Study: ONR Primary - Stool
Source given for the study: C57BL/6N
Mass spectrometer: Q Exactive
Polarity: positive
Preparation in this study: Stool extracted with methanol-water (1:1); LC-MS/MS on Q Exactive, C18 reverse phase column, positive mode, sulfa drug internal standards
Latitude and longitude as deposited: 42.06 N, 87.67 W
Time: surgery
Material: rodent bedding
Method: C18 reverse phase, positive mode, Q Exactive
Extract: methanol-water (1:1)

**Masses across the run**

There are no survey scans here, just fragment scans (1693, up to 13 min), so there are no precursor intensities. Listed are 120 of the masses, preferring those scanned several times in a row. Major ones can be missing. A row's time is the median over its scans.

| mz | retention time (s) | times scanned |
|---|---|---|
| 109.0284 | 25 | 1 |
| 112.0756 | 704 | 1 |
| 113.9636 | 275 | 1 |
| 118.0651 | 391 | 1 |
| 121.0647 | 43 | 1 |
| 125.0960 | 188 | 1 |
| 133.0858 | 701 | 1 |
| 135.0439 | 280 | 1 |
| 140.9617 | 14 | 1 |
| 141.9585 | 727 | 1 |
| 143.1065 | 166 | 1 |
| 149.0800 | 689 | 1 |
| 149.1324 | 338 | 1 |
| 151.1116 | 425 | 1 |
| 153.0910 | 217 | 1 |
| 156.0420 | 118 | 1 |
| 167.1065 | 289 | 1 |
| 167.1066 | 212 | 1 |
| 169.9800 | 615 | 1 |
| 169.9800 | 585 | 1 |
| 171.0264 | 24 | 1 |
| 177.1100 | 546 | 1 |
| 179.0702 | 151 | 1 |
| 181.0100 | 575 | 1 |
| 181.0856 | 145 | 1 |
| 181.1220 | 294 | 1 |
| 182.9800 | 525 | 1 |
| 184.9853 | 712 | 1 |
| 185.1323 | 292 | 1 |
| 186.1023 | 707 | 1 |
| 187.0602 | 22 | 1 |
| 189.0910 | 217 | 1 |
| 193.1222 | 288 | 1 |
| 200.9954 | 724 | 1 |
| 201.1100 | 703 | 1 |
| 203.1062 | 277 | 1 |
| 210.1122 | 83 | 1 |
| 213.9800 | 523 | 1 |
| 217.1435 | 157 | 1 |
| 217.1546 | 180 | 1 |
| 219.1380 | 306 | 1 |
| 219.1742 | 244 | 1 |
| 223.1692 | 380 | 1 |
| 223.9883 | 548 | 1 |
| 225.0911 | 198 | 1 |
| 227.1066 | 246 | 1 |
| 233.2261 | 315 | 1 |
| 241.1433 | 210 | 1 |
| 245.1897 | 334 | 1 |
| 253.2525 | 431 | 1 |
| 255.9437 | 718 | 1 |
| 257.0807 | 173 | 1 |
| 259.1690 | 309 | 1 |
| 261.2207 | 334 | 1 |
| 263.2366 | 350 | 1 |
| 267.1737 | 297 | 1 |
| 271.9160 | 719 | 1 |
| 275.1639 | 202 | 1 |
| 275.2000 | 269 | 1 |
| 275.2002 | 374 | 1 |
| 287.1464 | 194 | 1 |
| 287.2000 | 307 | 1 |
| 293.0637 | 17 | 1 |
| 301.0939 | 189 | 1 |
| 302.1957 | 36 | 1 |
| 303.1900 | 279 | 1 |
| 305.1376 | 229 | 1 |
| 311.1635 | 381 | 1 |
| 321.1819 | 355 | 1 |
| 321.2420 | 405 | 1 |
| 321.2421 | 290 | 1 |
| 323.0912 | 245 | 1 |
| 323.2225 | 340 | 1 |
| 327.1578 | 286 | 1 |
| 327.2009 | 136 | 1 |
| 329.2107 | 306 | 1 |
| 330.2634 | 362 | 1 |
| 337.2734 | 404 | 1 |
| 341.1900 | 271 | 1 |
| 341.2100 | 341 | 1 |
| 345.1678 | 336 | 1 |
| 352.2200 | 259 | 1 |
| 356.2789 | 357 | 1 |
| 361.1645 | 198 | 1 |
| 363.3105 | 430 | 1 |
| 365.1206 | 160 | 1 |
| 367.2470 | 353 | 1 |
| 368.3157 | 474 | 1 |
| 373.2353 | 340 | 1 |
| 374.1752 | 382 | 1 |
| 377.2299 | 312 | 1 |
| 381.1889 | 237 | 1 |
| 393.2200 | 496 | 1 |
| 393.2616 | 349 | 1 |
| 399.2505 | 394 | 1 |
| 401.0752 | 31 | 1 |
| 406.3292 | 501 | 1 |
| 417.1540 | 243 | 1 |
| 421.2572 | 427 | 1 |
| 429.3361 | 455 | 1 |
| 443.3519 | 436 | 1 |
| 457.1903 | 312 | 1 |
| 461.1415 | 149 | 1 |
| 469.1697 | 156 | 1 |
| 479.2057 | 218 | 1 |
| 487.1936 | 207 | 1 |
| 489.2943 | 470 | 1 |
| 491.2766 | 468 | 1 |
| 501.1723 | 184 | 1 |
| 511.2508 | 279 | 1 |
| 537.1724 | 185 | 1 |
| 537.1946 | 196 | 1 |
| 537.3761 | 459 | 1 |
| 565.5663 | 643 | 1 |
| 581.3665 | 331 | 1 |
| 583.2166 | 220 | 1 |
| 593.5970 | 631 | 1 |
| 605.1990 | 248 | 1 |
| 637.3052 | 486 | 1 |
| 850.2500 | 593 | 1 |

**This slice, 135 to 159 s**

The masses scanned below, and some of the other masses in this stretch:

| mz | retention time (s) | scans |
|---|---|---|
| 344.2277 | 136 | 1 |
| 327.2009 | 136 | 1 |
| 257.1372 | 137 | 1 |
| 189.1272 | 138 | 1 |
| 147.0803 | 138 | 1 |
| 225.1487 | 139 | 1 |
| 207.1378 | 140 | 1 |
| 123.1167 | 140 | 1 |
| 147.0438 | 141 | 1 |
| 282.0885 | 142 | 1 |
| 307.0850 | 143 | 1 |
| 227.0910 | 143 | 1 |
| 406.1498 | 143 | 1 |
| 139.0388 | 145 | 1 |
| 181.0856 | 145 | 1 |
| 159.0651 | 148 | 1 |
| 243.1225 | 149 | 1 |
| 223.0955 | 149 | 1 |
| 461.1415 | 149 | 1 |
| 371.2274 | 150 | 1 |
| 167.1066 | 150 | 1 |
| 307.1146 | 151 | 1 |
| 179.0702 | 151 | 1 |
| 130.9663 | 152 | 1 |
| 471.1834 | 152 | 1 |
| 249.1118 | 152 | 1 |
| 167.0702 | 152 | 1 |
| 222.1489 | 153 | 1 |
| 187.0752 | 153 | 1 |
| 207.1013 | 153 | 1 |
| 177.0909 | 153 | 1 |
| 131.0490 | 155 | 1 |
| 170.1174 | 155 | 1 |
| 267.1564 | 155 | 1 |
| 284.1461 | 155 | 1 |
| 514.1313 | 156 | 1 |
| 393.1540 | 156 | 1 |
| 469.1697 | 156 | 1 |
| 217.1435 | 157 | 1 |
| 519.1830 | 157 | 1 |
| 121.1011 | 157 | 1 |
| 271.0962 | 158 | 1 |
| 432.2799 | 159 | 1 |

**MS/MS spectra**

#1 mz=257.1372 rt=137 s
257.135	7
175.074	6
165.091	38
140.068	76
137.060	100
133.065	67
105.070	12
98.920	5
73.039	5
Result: [M+H]+ of C13H20O5; best candidate, uncertain: 2-[4-(3-Hydroxypropyl)-2-methoxyphenoxy]-1,3-propanediol, COc1cc(CCCO)ccc1OC(CO)CO.
Ranked candidates for C13H20O5 [M+H]+:
2-[4-(3-Hydroxypropyl)-2-methoxyphenoxy]-1,3-propanediol, COc1cc(CCCO)ccc1OC(CO)CO, p=0.61
other, p=0.39
Peaks:
105.070: C8H9+ loss of C5H12O5
133.065: C9H9O+
137.060: C8H9O2+ loss of C5H12O3
165.091: C10H13O2+ loss of C3H8O3

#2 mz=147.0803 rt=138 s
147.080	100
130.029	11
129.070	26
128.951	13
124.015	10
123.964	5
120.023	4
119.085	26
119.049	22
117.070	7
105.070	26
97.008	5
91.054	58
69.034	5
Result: Ion formula C10H11O+; adduct and structure open.
Peaks:
69.034: C4H5O+ loss of C6H6
91.054: C7H7+ loss of C3H4O
105.070: C8H9+ loss of C2H2O
117.070: C9H9+ loss of CH2O
119.049: C8H7O+ loss of C2H4
119.085: C9H11+ loss of CO
129.070: C10H9+ loss of H2O
147.080: precursor

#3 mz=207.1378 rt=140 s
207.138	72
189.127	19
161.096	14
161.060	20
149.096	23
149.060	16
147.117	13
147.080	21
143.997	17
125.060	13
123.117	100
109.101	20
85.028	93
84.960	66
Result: Ion C13H19O2+, likely [M+H]+ of C13H18O2; structure open.
Peaks:
85.028: C4H5O2+ loss of C9H14
109.101: C8H13+ loss of C5H6O2
123.117: C9H15+ loss of C4H4O2
125.060: C7H9O2+ loss of C6H10
147.080: C10H11O+ loss of C3H8O
147.117: C11H15+ loss of C2H4O2
149.060: C9H9O2+ loss of C4H10
149.096: C10H13O+ loss of C3H6O
161.096: C11H13O+ loss of C2H6O
189.127: C13H17O+ loss of H2O
207.138: precursor

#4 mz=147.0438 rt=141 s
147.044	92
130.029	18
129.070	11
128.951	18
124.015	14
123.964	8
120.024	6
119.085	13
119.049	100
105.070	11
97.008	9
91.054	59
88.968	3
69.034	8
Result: Ion formula C9H7O2+; adduct and structure open. This scan alone may not settle the call.
Peaks:
91.054: C7H7+ loss of C2O2
119.049: C8H7O+ loss of CO
147.044: precursor

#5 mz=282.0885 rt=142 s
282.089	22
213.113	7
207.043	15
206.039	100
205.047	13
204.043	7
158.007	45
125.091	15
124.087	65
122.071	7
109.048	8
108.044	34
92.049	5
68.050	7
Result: Fragments with one fitting formula: 124.087 C6H10N3+, 108.044 C6H6NO+, 92.049 C6H6N+, 68.050 C4H6N+.

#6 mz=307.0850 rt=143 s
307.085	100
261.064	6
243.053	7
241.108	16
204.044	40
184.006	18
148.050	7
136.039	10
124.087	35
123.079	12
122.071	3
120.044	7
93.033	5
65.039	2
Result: Likely Cc1cc(C)nc(NS(=O)(=O)c2ccc(NC=O)cc2)n1 (C13H14N4O3S, [M+H]+).
Ranked candidates for C13H14N4O3S [M+H]+:
Cc1cc(C)nc(NS(=O)(=O)c2ccc(NC=O)cc2)n1, p=0.73
other, p=0.27
Peaks:
65.039: C5H5+
93.033: C6H5O+
120.044: C7H6NO+ (*c1ccc(NC=O)cc1)
122.071: C6H8N3+ (*Nc1nc(C)cc(C)n1)
123.079: C6H9N3+•
124.087: C6H10N3+ (*Nc1nc(C)cc(C)n1)
136.039: C7H6NO2+ loss of C6H9N3OS
148.050: C7H6N3O+ loss of C6H9NO2S
184.006: C7H6NO3S+ (*S(=O)(=O)c1ccc(NC=O)cc1)
204.044: C6H10N3O3S+ loss of C7H5N
241.108: C13H13N4O+ loss of H2O2S
307.085: precursor

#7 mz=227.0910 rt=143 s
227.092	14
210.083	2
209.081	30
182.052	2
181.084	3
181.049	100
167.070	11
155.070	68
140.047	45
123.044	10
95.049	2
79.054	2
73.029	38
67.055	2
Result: Likely COc1cc(C(=O)CCO)cc(OC)c1O (C11H14O5, [M+H]+). Likely class: Organooxygen compounds.
Ranked candidates for C11H14O5 [M+H]+:
COc1cc(C(=O)CCO)cc(OC)c1O, p=0.73
other, p=0.27
Peaks:
73.029: C3H5O2+ loss of C8H10O3
123.044: C7H7O2+ loss of C4H8O3
140.047: C7H8O3+•
155.070: C8H11O3+ (*c1cc(OC)c(O)c(OC)c1)
167.070: C9H11O3+ loss of C2H4O2
181.049: C9H9O4+ loss of C2H6O
209.081: C11H13O4+ loss of H2O
227.092: precursor

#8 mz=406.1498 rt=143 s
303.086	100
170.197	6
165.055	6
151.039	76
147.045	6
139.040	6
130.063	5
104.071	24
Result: Ion C20H24NO8+, likely [M+H]+ of C20H23NO8; structure open.
Ranked candidates for C20H23NO8 [M+H]+:
O=C(O)CCCNCc1c(O)cc(O)c2c1OC(c1ccc(O)c(O)c1)C(O)C2 (in silico), p=0.20
other, p=0.80
Peaks:
104.071: C4H10NO2+
139.040: C7H7O3+
147.045: C9H7O2+
151.039: C8H7O3+
165.055: C9H9O3+
303.086: C16H15O6+ loss of C4H9NO2

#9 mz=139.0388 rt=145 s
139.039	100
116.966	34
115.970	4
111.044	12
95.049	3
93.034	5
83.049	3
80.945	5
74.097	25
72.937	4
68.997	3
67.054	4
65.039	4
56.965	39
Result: Ion formula C7H7O3+; adduct and structure open.

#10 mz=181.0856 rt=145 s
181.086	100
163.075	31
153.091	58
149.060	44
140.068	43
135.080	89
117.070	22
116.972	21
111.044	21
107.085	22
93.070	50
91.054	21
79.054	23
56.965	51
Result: Ion formula C10H13O3+; adduct and structure open. This scan alone may not settle the call.
Peaks:
79.054: C6H7+ loss of C4H6O3
91.054: C7H7+ loss of C3H6O3
93.070: C7H9+ loss of C3H4O3
107.085: C8H11+ loss of C2H2O3
111.044: C6H7O2+ loss of C4H6O
117.070: C9H9+ loss of CH2O2 + H2O
135.080: C9H11O+ loss of CH2O2
149.060: C9H9O2+ loss of CH4O
153.091: C9H13O2+ loss of CO
163.075: C10H11O2+ loss of H2O
181.086: precursor

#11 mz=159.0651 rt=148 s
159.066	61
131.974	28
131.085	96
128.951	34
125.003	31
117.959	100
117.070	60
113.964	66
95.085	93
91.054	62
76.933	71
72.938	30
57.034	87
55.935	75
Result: Ion formula probably C7H11O4+. This scan alone may not settle the call.

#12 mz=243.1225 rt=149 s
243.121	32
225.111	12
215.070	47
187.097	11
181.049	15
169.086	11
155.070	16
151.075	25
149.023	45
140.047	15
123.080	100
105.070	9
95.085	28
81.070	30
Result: Ion formula probably C12H19O5+.
Ranked candidates for C12H18O5 [M+H]+:
COC(=O)C1C2(C)CCC(O2)C1(C)C(=O)OC, p=0.13
CC(=O)OCC1(COC(C)=O)CCC2OC2C1, p=0.05
COC(=O)C1C=C(O)CC(C(=O)OC)C1(C)C, p=0.04
other, p=0.78
Peaks:
81.070: C6H9+ loss of C6H10O5
95.085: C7H11+ loss of C5H8O5
105.070: C8H9+ loss of C4H10O5
123.080: C8H11O+ loss of C4H8O4
140.047: C7H8O3+•
151.075: C9H11O2+ loss of C3H8O3
155.070: C8H11O3+ loss of C4H8O2
169.086: C9H13O3+ loss of C3H6O2
181.049: C9H9O4+
187.097: C9H15O4+ loss of C3H4O
243.121: precursor

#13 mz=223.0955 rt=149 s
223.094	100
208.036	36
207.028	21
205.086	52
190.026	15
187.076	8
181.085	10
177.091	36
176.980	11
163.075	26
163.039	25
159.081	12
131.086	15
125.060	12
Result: Precursor loses H2O to 205.086, CH2O2 to 177.091, C2H4O2 to 163.075, CH2O2 + H2O to 159.081. Fragments with one fitting formula: 131.086 C10H11+, 125.060 C7H9O2+.

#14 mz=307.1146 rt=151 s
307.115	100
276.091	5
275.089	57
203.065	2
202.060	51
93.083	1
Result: Ion C14H20NaO6+, likely [M+Na]+ of C14H20O6; structure open.
Peaks:
202.060: C10H11NaO3+•
275.089: C13H16NaO5+ loss of CH4O
307.115: precursor

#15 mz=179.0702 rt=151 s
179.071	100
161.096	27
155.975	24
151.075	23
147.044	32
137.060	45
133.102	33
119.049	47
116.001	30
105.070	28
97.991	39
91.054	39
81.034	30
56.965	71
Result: Ion C10H11O3+, likely [M+H]+ of C10H10O3; structure open.
Peaks:
81.034: C5H5O+ loss of C5H6O2
91.054: C7H7+ loss of C3H4O3
105.070: C8H9+ loss of C2H2O3
119.049: C8H7O+ loss of C2H4O2
137.060: C8H9O2+ loss of C2H2O
147.044: C9H7O2+ loss of CH4O
151.075: C9H11O2+ loss of CO
179.071: precursor

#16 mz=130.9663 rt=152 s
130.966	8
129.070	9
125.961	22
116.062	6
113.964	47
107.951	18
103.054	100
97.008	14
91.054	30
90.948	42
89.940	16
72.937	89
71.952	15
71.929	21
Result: Reads as iron adduct ion (FeC2H5NO2+).

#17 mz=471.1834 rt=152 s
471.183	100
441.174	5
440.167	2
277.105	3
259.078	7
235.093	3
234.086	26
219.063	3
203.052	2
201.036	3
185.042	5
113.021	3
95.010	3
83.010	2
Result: Ion C20H32NaO11+, likely [M+Na]+ of C20H32O11; structure open.
Ranked candidates for C20H32O11 [M+Na]+:
COc1cc(CCCO)cc(OC)c1OC(CO)COC1OC(CO)C(O)C(O)C1O (in silico), p=0.19
COc1cc(OC(CO)COC2OC(CO)C(O)C(O)C2O)c(OC)cc1CCCO, p=0.13
other, p=0.68
Peaks:
83.010: C2H4NaO2+
95.010: C3H4NaO2+
113.021: C3H6NaO3+
185.042: C6H10NaO5+
201.036: C6H10NaO6+
203.052: C6H12NaO6+
219.063: C10H12NaO4+
234.086: C11H15NaO4+•
259.078: C9H16NaO7+
277.105: C13H18NaO5+ loss of C7H14O6
441.174: C19H30NaO10+ loss of CH2O
471.183: precursor

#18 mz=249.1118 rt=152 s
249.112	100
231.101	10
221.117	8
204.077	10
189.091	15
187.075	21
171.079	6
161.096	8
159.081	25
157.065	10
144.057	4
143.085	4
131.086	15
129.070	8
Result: Ion formula C14H17O4+; adduct and structure open.
Peaks:
129.070: C10H9+ loss of C4H8O4
131.086: C10H11+ loss of C4H6O4
143.085: C11H11+ loss of C3H6O4
144.057: C10H8O+•
157.065: C11H9O+ loss of C3H8O3
159.081: C11H11O+ loss of C3H6O3
161.096: C11H13O+ loss of C3H4O3
171.079: C12H11O+ loss of C2H6O3
187.075: C12H11O2+ loss of C2H6O2
189.091: C12H13O2+ loss of C2H4O2
204.077: C12H12O3+•
221.117: C13H17O3+ loss of CO
231.101: C14H15O3+ loss of H2O
249.112: precursor

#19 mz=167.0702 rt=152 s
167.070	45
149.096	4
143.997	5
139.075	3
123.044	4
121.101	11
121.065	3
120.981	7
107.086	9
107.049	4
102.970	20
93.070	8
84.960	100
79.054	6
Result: Ion formula C9H11O3+; adduct and structure open. Much of the strong signal is not assigned to this ion.

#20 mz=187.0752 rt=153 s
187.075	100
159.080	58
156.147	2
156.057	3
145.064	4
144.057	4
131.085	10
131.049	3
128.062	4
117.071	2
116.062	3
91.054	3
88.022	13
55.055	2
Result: Ion formula C12H11O2+; adduct and structure open.
Peaks:
91.054: C7H7+ loss of C5H4O2
131.049: C9H7O+ loss of C3H4O
131.085: C10H11+ loss of C2O2
145.064: C10H9O+ loss of C2H2O
159.080: C11H11O+ loss of CO
187.075: precursor

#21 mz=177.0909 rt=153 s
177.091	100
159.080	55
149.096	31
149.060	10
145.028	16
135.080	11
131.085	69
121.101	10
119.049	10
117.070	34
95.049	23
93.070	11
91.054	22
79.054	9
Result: Ion C11H13O2+, likely [M+H]+ of C11H12O2; structure open.
Peaks:
79.054: C6H7+ loss of C5H6O2
91.054: C7H7+ loss of C4H6O2
93.070: C7H9+ loss of C4H4O2
95.049: C6H7O+ loss of C5H6O
117.070: C9H9+ loss of C2H4O2
119.049: C8H7O+ loss of C3H6O
121.101: C9H13+ loss of C2O2
131.085: C10H11+ loss of CH2O2
135.080: C9H11O+ loss of C2H2O
149.060: C9H9O2+ loss of C2H4
149.096: C10H13O+ loss of CO
159.080: C11H11O+ loss of H2O
177.091: precursor

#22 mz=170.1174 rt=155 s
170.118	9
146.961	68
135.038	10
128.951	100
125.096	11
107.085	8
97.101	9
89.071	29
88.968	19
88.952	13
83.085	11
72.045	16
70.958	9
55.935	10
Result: Ion formula C9H16NO2+; adduct and structure open. Much of the strong signal is not assigned to this ion.

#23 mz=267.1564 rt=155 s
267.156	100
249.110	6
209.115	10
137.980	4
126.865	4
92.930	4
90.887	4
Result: Ion formula probably C13H24NaO4+.

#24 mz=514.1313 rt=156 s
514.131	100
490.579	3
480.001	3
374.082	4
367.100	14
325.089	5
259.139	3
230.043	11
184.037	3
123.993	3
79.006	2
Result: Ion formula probably C23H25NNaO11+. This ion alone may not settle the call.
Peaks:
79.006: C4HNO+•
184.037: C9H7NNaO2+
230.043: C10H9NNaO4+
325.089: C13H18NaO8+ loss of C10H7NO3
367.100: C15H20NaO9+ loss of C8H5NO2
374.082: C13H19NaO11+•
514.131: precursor

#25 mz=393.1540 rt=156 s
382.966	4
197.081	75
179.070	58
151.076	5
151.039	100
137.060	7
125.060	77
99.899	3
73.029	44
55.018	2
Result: Ion formula C20H25O8+; adduct and structure open.
Peaks:
73.029: C3H5O2+
125.060: C7H9O2+
137.060: C8H9O2+
151.039: C8H7O3+
151.076: C9H11O2+
179.070: C10H11O3+
197.081: C10H13O4+ loss of C10H12O4

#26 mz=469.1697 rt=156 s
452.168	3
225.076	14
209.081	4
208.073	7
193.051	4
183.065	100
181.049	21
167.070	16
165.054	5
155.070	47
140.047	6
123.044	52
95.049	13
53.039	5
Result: Ion C22H29O11+, likely [M+H]+ of C22H28O11; structure open.
Ranked candidates for C22H28O11 [M+H]+:
COc1cc(C(=O)C(CO)Oc2c(OC)cc(C(O)C(O)CO)cc2OC)cc(OC)c1O (in silico), p=0.13
other, p=0.87
Peaks:
53.039: C4H5+
95.049: C6H7O+
123.044: C7H7O2+
155.070: C8H11O3+
165.054: C9H9O3+
167.070: C9H11O3+
181.049: C9H9O4+
183.065: C9H11O4+
225.076: C11H13O5+

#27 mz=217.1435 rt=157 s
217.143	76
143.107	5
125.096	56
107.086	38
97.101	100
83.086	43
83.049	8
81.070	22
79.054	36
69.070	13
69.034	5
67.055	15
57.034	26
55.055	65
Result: Tentatively the lipid MG 8:0;O (C11H22O5, [M+H-H2O]+).
Peaks:
55.055: C4H7+ loss of C7H14O4
57.034: C3H5O+ loss of C8H16O3
67.055: C5H7+ loss of C6H14O4
69.034: C4H5O+ loss of C7H16O3
69.070: C5H9+ loss of C6H12O4
79.054: C6H7+
81.070: C6H9+ loss of C5H12O4
83.049: C5H7O+ loss of C6H14O3
83.086: C6H11+ loss of C5H10O4
97.101: C7H13+ loss of C4H8O4
107.086: C8H11+
125.096: C8H13O+ loss of C3H8O3
143.107: C8H15O2+ loss of C3H6O2
217.143: precursor

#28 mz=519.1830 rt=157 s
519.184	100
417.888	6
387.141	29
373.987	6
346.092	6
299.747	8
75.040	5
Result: Ion formula probably C24H32NaO11+.

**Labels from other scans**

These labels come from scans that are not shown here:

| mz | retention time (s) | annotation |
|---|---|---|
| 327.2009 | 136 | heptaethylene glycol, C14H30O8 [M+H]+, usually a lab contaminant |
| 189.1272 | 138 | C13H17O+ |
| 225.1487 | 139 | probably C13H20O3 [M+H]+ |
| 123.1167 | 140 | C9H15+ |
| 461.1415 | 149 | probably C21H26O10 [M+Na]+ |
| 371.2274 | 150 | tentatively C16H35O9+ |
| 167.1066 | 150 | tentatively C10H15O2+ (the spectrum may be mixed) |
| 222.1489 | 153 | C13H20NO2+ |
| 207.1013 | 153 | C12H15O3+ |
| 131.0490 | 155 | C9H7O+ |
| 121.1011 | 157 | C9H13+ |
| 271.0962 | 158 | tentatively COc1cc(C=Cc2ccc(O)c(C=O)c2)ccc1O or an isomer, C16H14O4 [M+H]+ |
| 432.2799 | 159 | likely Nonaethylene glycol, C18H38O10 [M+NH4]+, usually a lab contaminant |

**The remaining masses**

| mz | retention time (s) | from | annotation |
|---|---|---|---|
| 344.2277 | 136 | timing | probably [M+NH4]+ of the molecule that gives 327.2009 (heptaethylene glycol), usually a lab contaminant |
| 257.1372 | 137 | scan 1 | tentatively 2-[4-(3-Hydroxypropyl)-2-methoxyphenoxy]-1,3-propanediol, C13H20O5 [M+H]+ |
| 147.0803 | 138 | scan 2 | C10H11O+ |
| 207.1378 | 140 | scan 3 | probably C13H18O2 [M+H]+ |
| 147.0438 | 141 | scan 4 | probably C9H7O2+ |
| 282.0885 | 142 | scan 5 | unknown |
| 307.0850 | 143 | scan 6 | likely Cc1cc(C)nc(NS(=O)(=O)c2ccc(NC=O)cc2)n1, C13H14N4O3S [M+H]+ |
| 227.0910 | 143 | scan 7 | likely COc1cc(C(=O)CCO)cc(OC)c1O, C11H14O5 [M+H]+ |
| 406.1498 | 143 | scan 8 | probably C20H23NO8 [M+H]+ |
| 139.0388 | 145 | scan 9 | probably C7H7O3+ |
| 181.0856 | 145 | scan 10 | probably C10H13O3+ |
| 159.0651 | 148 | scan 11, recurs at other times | tentatively C7H11O4+ (perhaps background, or a peak's tail) |
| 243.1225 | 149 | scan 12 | tentatively C12H19O5+ |
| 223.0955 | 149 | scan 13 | unknown |
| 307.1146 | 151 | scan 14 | probably C14H20O6 [M+Na]+ |
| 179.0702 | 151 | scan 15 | probably C10H10O3 [M+H]+ |
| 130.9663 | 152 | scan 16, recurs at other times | probably an iron adduct ion (perhaps background, or a peak's tail) |
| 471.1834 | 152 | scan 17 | probably C20H32O11 [M+Na]+ |
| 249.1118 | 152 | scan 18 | C14H17O4+ |
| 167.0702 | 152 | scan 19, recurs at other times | probably C9H11O3+ (the spectrum may be mixed) (perhaps background, or a peak's tail) |
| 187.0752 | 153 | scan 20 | C12H11O2+ |
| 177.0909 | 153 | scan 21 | probably C11H12O2 [M+H]+ |
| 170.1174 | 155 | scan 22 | probably C9H16NO2+ (the spectrum may be mixed) |
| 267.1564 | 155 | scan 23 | tentatively C13H24NaO4+ |
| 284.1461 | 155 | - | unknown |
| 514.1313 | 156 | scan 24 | tentatively C23H25NNaO11+ |
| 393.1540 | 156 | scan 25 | C20H25O8+ |
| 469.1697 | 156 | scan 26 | probably C22H28O11 [M+H]+ |
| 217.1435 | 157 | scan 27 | tentatively MG 8:0;O, C11H22O5 [M+H-H2O]+ |
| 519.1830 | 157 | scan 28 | tentatively C24H32NaO11+ |

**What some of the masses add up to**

- At 136 s, 2 masses probably come from one molecule, heptaethylene glycol (C14H30O8), usually a lab contaminant: 327.2009 [M+H]+ and 344.2277 [M+NH4]+.